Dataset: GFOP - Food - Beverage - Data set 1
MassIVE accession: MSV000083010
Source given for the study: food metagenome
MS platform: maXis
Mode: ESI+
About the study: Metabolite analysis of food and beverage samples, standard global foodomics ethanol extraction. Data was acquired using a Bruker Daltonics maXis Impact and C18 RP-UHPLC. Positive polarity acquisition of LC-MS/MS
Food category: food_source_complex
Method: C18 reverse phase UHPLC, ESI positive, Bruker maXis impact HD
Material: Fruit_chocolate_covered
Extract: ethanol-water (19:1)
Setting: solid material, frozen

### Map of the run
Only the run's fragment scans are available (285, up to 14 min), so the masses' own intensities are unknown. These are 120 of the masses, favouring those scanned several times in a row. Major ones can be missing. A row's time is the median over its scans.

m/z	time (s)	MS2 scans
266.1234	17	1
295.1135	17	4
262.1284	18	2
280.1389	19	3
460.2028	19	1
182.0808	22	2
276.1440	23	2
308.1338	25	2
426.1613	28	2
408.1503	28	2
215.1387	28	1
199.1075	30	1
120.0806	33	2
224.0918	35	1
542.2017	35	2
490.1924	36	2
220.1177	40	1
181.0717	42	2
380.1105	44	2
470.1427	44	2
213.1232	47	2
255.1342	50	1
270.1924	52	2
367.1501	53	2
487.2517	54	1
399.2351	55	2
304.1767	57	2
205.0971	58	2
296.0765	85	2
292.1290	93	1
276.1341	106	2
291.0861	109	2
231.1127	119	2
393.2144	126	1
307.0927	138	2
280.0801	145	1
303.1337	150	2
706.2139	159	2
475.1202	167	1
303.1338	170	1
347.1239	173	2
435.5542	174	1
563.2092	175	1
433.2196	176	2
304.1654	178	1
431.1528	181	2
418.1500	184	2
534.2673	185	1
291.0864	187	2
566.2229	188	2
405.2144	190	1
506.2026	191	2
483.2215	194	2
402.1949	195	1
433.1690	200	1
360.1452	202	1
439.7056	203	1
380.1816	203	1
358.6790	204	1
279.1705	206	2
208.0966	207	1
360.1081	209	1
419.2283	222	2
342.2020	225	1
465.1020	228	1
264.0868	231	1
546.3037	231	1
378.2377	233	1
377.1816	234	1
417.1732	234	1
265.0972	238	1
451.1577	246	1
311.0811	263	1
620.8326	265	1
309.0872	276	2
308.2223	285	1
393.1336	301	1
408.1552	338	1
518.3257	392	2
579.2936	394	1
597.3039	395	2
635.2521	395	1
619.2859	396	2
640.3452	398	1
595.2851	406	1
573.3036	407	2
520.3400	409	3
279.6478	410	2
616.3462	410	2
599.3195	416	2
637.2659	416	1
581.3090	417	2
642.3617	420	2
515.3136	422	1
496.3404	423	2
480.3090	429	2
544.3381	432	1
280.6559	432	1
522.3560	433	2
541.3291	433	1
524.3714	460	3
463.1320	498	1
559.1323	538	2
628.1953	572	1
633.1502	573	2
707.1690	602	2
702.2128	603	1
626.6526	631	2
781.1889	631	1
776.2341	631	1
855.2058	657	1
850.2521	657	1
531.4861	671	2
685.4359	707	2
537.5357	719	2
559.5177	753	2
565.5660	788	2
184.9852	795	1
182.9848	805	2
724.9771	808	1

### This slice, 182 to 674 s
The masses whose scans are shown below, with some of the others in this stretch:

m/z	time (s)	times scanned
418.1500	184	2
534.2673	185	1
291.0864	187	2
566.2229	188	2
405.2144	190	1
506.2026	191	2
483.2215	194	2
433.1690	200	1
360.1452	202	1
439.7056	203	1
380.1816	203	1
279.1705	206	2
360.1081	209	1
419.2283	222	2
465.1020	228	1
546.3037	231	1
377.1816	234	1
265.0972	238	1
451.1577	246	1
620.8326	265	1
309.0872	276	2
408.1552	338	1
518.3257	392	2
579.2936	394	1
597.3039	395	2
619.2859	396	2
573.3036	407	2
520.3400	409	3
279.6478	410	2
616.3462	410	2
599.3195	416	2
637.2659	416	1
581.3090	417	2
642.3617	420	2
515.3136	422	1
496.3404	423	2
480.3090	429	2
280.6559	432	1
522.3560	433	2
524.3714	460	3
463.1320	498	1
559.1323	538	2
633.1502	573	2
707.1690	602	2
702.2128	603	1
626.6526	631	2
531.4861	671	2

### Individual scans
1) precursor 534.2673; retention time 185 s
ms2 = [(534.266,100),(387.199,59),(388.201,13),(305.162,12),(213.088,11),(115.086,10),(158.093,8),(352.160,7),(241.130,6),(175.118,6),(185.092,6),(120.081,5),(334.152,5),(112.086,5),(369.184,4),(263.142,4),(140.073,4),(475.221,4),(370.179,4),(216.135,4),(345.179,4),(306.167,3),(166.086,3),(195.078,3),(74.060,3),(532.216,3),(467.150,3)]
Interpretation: Likely formula C24H35N7O7 ([M+H]+, ion C24H36N7O7+). (p = 0.91).
Peak assignments:
- 74.060 = C3H8NO+
- 115.086 = C5H11N2O+
- 120.081 = C8H10N+
- 158.093 = C6H12N3O2+
- 166.086 = C9H12NO2+
- 175.118 = C6H15N4O2+
- 185.092 = C8H13N2O3+
- 216.135 = C9H18N3O3+
- 305.162 = C15H21N4O3+
- 334.152 = C15H20N5O4+
- 352.160 = C15H22N5O5+ loss of C9H14N2O2
- 387.199 = C15H27N6O6+ loss of C9H9NO
- 475.221 = C23H31N4O7+ loss of CH5N3
- 534.266 = precursor
Structure candidates for C24H35N7O7 [M+H]+, most likely first:
- 0.17 CC(O)C(NC(=O)C1CCC(=O)N1)C(=O)NC(CCCNC(=N)N)C(=O)NC(Cc1ccccc1)C(=O)O (in silico)
- 0.83 other

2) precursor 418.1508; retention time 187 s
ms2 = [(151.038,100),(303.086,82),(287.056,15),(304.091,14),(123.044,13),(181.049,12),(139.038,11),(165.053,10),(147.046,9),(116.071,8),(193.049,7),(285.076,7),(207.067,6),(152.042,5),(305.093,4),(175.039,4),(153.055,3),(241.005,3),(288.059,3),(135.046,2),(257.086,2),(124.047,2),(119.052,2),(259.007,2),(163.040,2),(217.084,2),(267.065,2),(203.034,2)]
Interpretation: Composition C21H24NO8+; not identified further. (p = 0.99). Class: Flavonoids.
Peak assignments:
- 116.071 = C5H10NO2+
- 123.044 = C7H7O2+
- 139.038 = C7H7O3+
- 151.038 = C8H7O3+
- 181.049 = C9H9O4+
- 193.049 = C10H9O4+
- 285.076 = C16H13O5+ loss of C5H11NO3
- 287.056 = C15H11O6+ loss of C6H13NO2
- 303.086 = C16H15O6+ loss of C5H9NO2

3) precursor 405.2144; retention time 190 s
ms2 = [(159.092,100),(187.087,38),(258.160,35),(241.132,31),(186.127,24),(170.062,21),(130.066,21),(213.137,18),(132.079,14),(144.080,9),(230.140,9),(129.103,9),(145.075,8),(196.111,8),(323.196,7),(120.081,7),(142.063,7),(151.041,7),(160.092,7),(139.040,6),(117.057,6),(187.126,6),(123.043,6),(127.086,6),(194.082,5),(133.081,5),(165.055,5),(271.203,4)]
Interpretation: Tentatively CC(C)C(NC(=O)C(N)Cc1c[nH]c2ccccc12)C(=O)NC(C(=O)O)C(C)O or a related isomer (C20H28N4O5, [M+H]+). (p = 0.62).
Peak assignments:
- 120.081 = C8H10N+
- 123.043 = C7H7O2+
- 127.086 = C6H11N2O+
- 129.103 = C6H13N2O+
- 139.040 = C7H7O3+
- 144.080 = C10H10N+
- 145.075 = C9H9N2+
- 159.092 = C10H11N2+
- 165.055 = C9H9O3+
- 186.127 = C13H16N+
- 187.087 = C11H11N2O+
- 196.111 = C14H14N+
- 230.140 = C11H20NO4+ loss of C9H9N3O
- 241.132 = C15H17N2O+ loss of C5H12N2O4
- 258.160 = C15H20N3O+ loss of C5H9NO4
- 323.196 = C17H27N2O4+ loss of C3H2N2O

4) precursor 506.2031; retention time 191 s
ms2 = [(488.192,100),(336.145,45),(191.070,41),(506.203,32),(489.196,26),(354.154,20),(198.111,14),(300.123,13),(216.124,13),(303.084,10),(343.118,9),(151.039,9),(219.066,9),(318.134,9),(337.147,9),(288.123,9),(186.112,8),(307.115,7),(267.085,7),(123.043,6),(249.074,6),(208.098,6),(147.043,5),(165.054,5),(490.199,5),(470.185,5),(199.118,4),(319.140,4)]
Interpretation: Likely formula C25H31NO10 ([M+H]+, ion C25H32NO10+). (p = 0.84).
Peak assignments:
- 123.043 = C7H7O2+
- 147.043 = C9H7O2+
- 151.039 = C8H7O3+
- 165.054 = C9H9O3+
- 186.112 = C9H16NO3+
- 191.070 = C11H11O3+
- 198.111 = C10H16NO3+
- 216.124 = C10H18NO4+
- 219.066 = C12H11O4+
- 267.085 = C13H15O6+
- 288.123 = C16H18NO4+
- 300.123 = C17H18NO4+
- 318.134 = C17H20NO5+ loss of C8H12O5
- 336.145 = C17H22NO6+ loss of C8H10O4
- 343.118 = C19H19O6+ loss of C6H13NO4
- 354.154 = C17H24NO7+ loss of C8H8O3
- 488.192 = C25H30NO9+ loss of H2O
- 506.203 = precursor

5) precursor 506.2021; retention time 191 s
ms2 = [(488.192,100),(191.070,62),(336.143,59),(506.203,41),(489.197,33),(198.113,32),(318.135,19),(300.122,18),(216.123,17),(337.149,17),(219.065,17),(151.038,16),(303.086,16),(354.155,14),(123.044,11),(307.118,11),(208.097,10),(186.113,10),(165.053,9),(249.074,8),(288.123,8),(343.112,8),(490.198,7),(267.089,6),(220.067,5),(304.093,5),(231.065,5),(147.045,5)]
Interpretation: Likely formula C25H31NO10 ([M+H]+, ion C25H32NO10+). (p = 0.82).
Peak assignments:
- 123.044 = C7H7O2+
- 147.045 = C9H7O2+
- 151.038 = C8H7O3+
- 186.113 = C9H16NO3+
- 191.070 = C11H11O3+
- 198.113 = C10H16NO3+
- 208.097 = C11H14NO3+
- 216.123 = C10H18NO4+
- 219.065 = C12H11O4+
- 231.065 = C13H11O4+
- 288.123 = C16H18NO4+
- 300.122 = C17H18NO4+
- 303.086 = C16H15O6+
- 307.118 = C16H19O6+ loss of C9H13NO4
- 318.135 = C17H20NO5+ loss of C8H12O5
- 336.143 = C17H22NO6+ loss of C8H10O4
- 354.155 = C17H24NO7+ loss of C8H8O3
- 488.192 = C25H30NO9+ loss of H2O
- 506.203 = precursor

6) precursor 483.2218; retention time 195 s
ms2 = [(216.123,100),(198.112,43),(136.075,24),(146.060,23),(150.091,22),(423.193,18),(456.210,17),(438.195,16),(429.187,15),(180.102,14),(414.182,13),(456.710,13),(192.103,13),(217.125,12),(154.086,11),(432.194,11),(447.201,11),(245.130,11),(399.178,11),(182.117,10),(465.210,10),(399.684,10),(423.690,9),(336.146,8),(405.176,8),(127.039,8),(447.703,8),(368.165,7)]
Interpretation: Losses from the precursor: HCN to 456.210, 2 H2O to 447.201. Fragments with one fitting formula: 154.086 C8H12NO2+, 127.039 C6H7O3+.

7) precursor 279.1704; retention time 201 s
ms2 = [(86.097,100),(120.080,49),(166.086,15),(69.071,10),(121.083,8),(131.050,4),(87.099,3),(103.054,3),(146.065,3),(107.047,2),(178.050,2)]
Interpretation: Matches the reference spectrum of H-Leu-Phe-OH. Formula C15H22N2O3, ion [M+H]+, structure CC(C)CC(N)C(=O)NC(Cc1ccccc1)C(=O)O. Regioisomers cannot be ruled out by MS2. (Organic acids and derivatives > Carboxylic acids and derivatives).
Peak assignments:
- 86.097 = C5H12N+ loss of C10H11NO3
- 120.080 = C8H10N+ loss of C7H13NO3
- 166.086 = C9H12NO2+ loss of C6H11NO

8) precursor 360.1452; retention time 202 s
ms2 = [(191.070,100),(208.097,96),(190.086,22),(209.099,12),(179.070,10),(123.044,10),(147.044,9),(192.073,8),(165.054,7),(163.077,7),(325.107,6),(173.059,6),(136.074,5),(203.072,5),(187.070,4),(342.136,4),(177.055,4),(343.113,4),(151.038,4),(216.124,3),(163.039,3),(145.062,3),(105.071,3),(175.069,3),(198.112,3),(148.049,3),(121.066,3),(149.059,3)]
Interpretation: Likely formula C19H21NO6 ([M+H]+, ion C19H22NO6+). (p = 0.96). Class: Flavonoids.
Peak assignments:
- 123.044 = C7H7O2+
- 147.044 = C9H7O2+
- 165.054 = C9H9O3+ loss of C10H13NO3
- 173.059 = C11H9O2+ loss of C8H13NO4
- 177.055 = C10H9O3+ loss of C9H13NO3
- 179.070 = C10H11O3+ loss of C9H11NO3
- 190.086 = C11H12NO2+ loss of C8H10O4
- 191.070 = C11H11O3+ loss of C8H11NO3
- 208.097 = C11H14NO3+ loss of C8H8O3
- 325.107 = C19H17O5+ loss of H2O + NH3
Structure candidates for C19H21NO6 [M+H]+, most likely first:
- 0.12 Oc1ccc(C2Oc3cc(O)c(C4CCCN4)c(O)c3CC2O)cc1O (in silico)
- 0.03 Oc1ccc(C2Oc3c(c(O)cc(O)c3C3CCCN3)CC2O)cc1O (in silico)
- 0.85 other

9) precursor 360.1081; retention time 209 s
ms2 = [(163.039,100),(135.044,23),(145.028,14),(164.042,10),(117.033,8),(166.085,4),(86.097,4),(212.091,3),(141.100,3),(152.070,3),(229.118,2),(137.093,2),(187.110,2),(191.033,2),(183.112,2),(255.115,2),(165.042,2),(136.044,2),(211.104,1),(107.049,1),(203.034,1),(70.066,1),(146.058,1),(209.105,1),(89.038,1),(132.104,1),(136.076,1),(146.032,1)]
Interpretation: Composition C18H18NO7+; not identified further. (p = 1.00). Class: Carboxylic acids and derivatives.
Peak assignments:
- 117.033 = C8H5O+
- 135.044 = C8H7O2+
- 145.028 = C9H5O2+
- 163.039 = C9H7O3+ loss of C9H11NO4
- 166.085 = C9H12NO2+ loss of C9H6O5

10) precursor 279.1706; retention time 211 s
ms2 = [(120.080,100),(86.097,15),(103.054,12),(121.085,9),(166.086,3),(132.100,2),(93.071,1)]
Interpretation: Tentatively H-Phe-Leu-OH, CC(C)CC(NC(=O)C(N)Cc1ccccc1)C(=O)O or a related isomer (C15H22N2O3, [M+H]+). (p = 0.55).
Peak assignments:
- 86.097 = C5H12N+ loss of C10H11NO3
- 103.054 = C8H7+ loss of C7H16N2O3
- 120.080 = C8H10N+ loss of C7H13NO3

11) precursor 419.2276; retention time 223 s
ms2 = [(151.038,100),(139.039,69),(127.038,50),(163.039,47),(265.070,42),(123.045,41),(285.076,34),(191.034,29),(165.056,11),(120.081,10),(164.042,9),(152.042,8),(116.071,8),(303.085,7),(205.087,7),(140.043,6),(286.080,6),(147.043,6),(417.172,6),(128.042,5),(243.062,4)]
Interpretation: Ion formula probably C21H31N4O5+. (p = 0.60).
Peak assignments:
- 116.071 = C5H10NO2+
- 120.081 = C8H10N+
- 123.045 = C7H7O2+
- 127.038 = C6H7O3+
- 139.039 = C7H7O3+
- 151.038 = C8H7O3+
- 163.039 = C9H7O3+
- 165.056 = C12H7N+•
- 205.087 = C12H13O3+
- 265.070 = C11H11N3O5+•

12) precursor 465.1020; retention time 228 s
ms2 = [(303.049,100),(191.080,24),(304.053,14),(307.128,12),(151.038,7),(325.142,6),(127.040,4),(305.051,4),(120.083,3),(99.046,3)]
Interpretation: Composition C21H21O12+; not identified further. (p = 1.00). Class: Flavonoids.
Peak assignments:
- 151.038 = C8H7O3+
- 303.049 = C15H11O7+ loss of C6H10O5

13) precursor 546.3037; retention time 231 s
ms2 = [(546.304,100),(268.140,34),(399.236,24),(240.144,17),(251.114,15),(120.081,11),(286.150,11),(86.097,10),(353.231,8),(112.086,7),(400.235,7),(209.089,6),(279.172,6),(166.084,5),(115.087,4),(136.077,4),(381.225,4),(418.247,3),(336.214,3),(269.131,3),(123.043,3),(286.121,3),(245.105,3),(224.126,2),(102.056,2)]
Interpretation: Likely formula C26H39N7O6 ([M+H]+, ion C26H40N7O6+). (p = 0.95). Class: Polypeptides.
Peak assignments:
- 86.097 = C5H12N+
- 115.087 = C5H11N2O+
- 120.081 = C8H10N+
- 209.089 = C5H13N4O5+
- 224.126 = C8H14N7O+
- 251.114 = C11H15N4O3+
- 268.140 = C11H18N5O3+
- 269.131 = C21H17+
- 279.172 = C18H21N3+•
- 286.150 = C11H20N5O4+
- 399.236 = C17H31N6O5+ loss of C9H9NO
- 546.304 = precursor
Structure candidates for C26H39N7O6 [M+H]+, most likely first:
- 0.09 CC(C)CC(NC(=O)C(CCCNC(=N)N)NC(=O)C1CCC(=O)N1)C(=O)NC(Cc1ccccc1)C(=O)O (in silico)
- 0.08 CCC(C)C(NC(=O)C(CCCNC(=N)N)NC(=O)C1CCC(=O)N1)C(=O)NC(Cc1ccccc1)C(=O)O (in silico)
- 0.83 other

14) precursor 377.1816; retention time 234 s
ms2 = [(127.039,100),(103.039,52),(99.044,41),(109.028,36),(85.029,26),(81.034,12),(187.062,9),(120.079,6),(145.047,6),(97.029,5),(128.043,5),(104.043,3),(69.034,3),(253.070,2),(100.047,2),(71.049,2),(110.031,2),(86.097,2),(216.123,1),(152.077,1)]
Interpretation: Composition C17H29O9+; not identified further. (p = 0.93).
Peak assignments:
- 81.034 = C5H5O+
- 85.029 = C4H5O2+
- 97.029 = C5H5O2+
- 99.044 = C5H7O2+
- 103.039 = C4H7O3+
- 109.028 = C6H5O2+
- 127.039 = C6H7O3+
Structure candidates for C17H30O10 [M+H-H2O]+, most likely first:
- 0.11 CCCC(C)OC1OC(COC(=O)CC(C)(O)CC(=O)O)C(O)C(O)C1O
- 0.89 other

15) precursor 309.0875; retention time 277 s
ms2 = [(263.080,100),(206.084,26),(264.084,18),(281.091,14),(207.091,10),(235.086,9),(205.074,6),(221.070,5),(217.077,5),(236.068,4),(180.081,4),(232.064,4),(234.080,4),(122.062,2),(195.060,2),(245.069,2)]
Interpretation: [M+H]+ of C17H12N2O4, probably Flazin, O=C(O)c1cc2c([nH]c3ccccc32)c(-c2ccc(CO)o2)n1. (p = 0.81). Class: Harmala alkaloids.
Peak assignments:
- 206.084 = C14H10N2+•
- 207.091 = C14H11N2+ loss of C3H2O4
- 217.077 = C15H9N2+ loss of C2H4O4
- 221.070 = C14H9N2O+ loss of C3H4O3
- 235.086 = C15H11N2O+ loss of C2H2O3
- 263.080 = C16H11N2O2+ loss of CH2O2
- 281.091 = C16H13N2O3+ loss of CO
Structure candidates for C17H12N2O4 [M+H]+, most likely first:
- 0.81 Flazin, O=C(O)c1cc2c([nH]c3ccccc32)c(-c2ccc(CO)o2)n1
- 0.19 other

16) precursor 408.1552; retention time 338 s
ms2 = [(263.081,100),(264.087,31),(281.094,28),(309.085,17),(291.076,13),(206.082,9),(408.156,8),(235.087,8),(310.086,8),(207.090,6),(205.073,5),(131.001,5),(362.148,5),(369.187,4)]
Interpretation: Likely formula C22H21N3O5 ([M+H]+, ion C22H22N3O5+). (p = 0.91).
Peak assignments:
- 235.087 = C15H11N2O+ loss of C7H11NO4
- 263.081 = C16H11N2O2+ loss of C6H11NO3
- 281.094 = C19H11N3+•
- 291.076 = C17H11N2O3+ loss of C5H11NO2
- 362.148 = C21H20N3O3+ loss of CH2O2
- 408.156 = precursor
Structure candidates for C22H21N3O5 [M+H]+, most likely first:
- 0.23 CC(C)C(NC(=O)c1cc2c([nH]c3ccccc32)c(-c2ccc(CO)o2)n1)C(=O)O (in silico)
- 0.77 other

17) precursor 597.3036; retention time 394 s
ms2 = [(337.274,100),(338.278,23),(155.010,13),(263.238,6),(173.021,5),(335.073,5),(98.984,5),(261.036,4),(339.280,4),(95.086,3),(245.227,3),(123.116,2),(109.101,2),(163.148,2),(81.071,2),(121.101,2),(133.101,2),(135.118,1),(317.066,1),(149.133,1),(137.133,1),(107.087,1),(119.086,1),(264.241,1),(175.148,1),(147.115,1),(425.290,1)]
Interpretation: A weak lead: LPI 18:2, C27H49O12P, [M+H]+. (p = 0.67).
Peak assignments:
- 98.984 = H4O4P+
- 155.010 = C3H8O5P+
- 173.021 = C3H10O6P+
- 263.238 = C18H31O+
- 335.073 = C9H20O11P+
- 337.274 = C21H37O3+

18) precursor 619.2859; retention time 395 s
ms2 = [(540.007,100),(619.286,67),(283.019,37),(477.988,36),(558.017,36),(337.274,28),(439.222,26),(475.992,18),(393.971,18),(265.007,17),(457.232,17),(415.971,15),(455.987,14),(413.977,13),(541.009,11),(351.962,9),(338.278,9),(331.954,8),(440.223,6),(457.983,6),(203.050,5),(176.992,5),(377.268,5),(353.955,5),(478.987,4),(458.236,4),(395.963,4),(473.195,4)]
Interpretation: Comes out with scan 17, and the two masses fit one molecule, C27H49O12P, as [M+H]+ there and [M+Na]+ here. So this ion is probably C27H49NaO12P+.

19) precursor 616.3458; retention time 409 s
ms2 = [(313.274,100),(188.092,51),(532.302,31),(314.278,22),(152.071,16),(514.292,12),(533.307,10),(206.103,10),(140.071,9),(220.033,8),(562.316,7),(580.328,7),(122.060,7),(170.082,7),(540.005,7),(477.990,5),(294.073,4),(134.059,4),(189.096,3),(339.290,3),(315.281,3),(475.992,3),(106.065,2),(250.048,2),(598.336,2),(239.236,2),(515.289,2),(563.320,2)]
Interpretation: Likely formula C27H54NO12P ([M+H]+, ion C27H55NO12P+). (p = 0.92). Class: Glycerophospholipids.
Peak assignments:
- 122.060 = C7H8NO+
- 140.071 = C7H10NO2+
- 152.071 = C8H10NO2+
- 170.082 = C8H12NO3+
- 188.092 = C8H14NO4+
- 206.103 = C8H16NO5+
- 294.073 = C10H17NO7P+
- 313.274 = C19H37O3+
- 514.292 = C26H45NO7P+
- 532.302 = C26H47NO8P+
- 562.316 = C27H49NO9P+ loss of 3 H2O
Structure candidates for C27H54NO12P [M+H]+, most likely first:
- 0.41 CCCCCCCCCCCCCCCC(=O)OCC(O)COP(=O)(O)OCCNCC1(O)OCC(O)C(O)C1O
- 0.13 CCCCCCCCCCCCCCCC(=O)OC(CO)COP(=O)(O)OCCNCC1(O)OCC(O)C(O)C1O
- 0.46 other

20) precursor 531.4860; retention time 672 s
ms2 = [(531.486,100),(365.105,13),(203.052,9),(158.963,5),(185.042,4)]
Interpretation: Composition C32H64N2NaO2+; not identified further. Another ion of the same compound would help confirm this.

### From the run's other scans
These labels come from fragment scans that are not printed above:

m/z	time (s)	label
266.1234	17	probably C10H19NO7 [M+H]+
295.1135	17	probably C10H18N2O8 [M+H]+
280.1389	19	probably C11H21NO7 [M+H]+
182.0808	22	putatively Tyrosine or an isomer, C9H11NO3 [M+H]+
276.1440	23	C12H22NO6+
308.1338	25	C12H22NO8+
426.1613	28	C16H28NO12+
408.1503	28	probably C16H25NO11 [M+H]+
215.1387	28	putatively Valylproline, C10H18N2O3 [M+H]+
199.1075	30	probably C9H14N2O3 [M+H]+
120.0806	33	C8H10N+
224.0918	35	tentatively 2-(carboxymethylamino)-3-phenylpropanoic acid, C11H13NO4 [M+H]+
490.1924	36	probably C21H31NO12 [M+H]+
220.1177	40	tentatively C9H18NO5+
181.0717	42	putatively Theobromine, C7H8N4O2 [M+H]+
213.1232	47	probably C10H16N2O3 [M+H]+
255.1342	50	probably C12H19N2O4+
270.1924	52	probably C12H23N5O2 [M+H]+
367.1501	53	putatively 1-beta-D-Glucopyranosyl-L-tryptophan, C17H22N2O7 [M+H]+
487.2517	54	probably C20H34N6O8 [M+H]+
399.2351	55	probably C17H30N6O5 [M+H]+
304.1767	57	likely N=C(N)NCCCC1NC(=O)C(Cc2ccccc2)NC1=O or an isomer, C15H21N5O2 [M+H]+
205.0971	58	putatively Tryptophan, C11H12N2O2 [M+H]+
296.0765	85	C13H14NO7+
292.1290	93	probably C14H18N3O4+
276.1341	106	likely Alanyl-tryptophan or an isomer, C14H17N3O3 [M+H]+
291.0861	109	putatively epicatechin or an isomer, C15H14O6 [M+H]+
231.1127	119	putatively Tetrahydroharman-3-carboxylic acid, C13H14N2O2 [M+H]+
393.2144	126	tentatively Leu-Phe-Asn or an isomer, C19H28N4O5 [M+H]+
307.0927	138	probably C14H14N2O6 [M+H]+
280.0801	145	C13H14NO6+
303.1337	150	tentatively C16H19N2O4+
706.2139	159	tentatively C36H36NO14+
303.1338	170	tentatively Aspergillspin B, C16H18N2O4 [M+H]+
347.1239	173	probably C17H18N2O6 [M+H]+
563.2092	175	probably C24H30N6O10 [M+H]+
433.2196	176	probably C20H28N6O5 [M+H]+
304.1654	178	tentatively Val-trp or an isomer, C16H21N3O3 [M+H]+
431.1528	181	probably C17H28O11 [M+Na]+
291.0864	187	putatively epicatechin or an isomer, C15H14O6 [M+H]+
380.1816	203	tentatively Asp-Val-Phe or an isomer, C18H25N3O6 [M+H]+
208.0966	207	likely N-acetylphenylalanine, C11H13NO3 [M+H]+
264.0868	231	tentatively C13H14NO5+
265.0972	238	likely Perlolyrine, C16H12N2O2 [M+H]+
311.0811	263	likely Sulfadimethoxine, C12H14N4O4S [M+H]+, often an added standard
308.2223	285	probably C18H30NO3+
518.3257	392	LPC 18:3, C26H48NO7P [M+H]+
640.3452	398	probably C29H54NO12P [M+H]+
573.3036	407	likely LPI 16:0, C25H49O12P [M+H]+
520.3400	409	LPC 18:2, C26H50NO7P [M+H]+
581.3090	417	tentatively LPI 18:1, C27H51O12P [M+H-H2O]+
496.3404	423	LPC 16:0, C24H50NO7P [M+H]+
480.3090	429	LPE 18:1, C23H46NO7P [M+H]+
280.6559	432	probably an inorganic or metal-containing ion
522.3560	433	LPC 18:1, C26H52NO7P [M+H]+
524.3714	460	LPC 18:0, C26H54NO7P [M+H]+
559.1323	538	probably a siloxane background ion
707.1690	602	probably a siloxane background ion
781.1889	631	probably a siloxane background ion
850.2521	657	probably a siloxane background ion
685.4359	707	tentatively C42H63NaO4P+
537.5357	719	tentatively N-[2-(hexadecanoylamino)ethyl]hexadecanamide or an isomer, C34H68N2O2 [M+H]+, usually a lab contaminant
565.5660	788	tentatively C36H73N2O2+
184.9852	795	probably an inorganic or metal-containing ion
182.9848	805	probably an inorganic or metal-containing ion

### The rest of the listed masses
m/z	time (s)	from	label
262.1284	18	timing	probably [M+H-H2O]+ of the molecule that gives 280.1389 (C11H21NO7)
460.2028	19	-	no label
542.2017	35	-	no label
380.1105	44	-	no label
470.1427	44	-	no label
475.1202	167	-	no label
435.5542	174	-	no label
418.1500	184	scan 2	C21H24NO8+
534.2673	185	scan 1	probably C24H35N7O7 [M+H]+
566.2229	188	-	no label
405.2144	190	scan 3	tentatively CC(C)C(NC(=O)C(N)Cc1c[nH]c2ccccc12)C(=O)NC(C(=O)O)C(C)O or an isomer, C20H28N4O5 [M+H]+
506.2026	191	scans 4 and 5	probably C25H31NO10 [M+H]+
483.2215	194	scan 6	no label
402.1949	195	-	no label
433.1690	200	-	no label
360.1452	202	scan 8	probably C19H21NO6 [M+H]+
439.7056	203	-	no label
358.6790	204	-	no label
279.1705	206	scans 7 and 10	putatively H-Leu-Phe-OH or an isomer, C15H22N2O3 [M+H]+
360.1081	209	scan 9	C18H18NO7+
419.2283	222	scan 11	tentatively C21H31N4O5+
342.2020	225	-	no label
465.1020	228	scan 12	C21H21O12+
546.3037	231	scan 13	probably C26H39N7O6 [M+H]+
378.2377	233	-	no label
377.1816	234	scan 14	C17H29O9+
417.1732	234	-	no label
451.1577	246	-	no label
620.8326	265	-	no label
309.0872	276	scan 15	likely Flazin, C17H12N2O4 [M+H]+
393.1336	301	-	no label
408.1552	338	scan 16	probably C22H21N3O5 [M+H]+
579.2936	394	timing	probably [M+H-H2O]+ of the molecule that gives 597.3039 (tentatively LPI 18:2)
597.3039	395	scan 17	tentatively LPI 18:2, C27H49O12P [M+H]+
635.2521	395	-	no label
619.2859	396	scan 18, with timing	probably [M+Na]+ of the molecule that gives 597.3039 (tentatively LPI 18:2)
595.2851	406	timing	probably [M+Na]+ of the molecule that gives 573.3036 (likely LPI 16:0)
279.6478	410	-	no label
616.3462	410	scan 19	probably C27H54NO12P [M+H]+
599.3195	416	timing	probably [M+H]+ of the molecule that gives 581.3090 (tentatively LPI 18:1)
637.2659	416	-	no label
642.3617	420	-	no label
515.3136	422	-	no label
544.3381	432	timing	probably [M+Na]+ of the molecule that gives 522.3560 (LPC 18:1)
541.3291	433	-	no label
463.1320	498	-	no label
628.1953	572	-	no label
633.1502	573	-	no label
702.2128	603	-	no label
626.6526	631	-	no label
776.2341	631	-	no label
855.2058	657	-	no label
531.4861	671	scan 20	probably C32H64N2NaO2+
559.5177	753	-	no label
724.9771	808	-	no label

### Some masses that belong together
- At 19 s, 2 masses probably come from one molecule, C11H21NO7: 280.1389 [M+H]+ and 262.1284 [M+H-H2O]+.
- At 395 s, 3 masses probably come from one molecule, tentatively LPI 18:2 (C27H49O12P): 597.3039 [M+H]+, 619.2859 [M+Na]+ and 579.2936 [M+H-H2O]+.
- At 407 s, 2 masses probably come from one molecule, likely LPI 16:0 (C25H49O12P): 573.3036 [M+H]+ and 595.2851 [M+Na]+.
- At 417 s, 2 masses probably come from one molecule, tentatively LPI 18:1 (C27H51O12P): 581.3090 [M+H-H2O]+ and 599.3195 [M+H]+.
- At 433 s, 2 masses probably come from one molecule, LPC 18:1 (C26H52NO7P): 522.3560 [M+H]+ and 544.3381 [M+Na]+.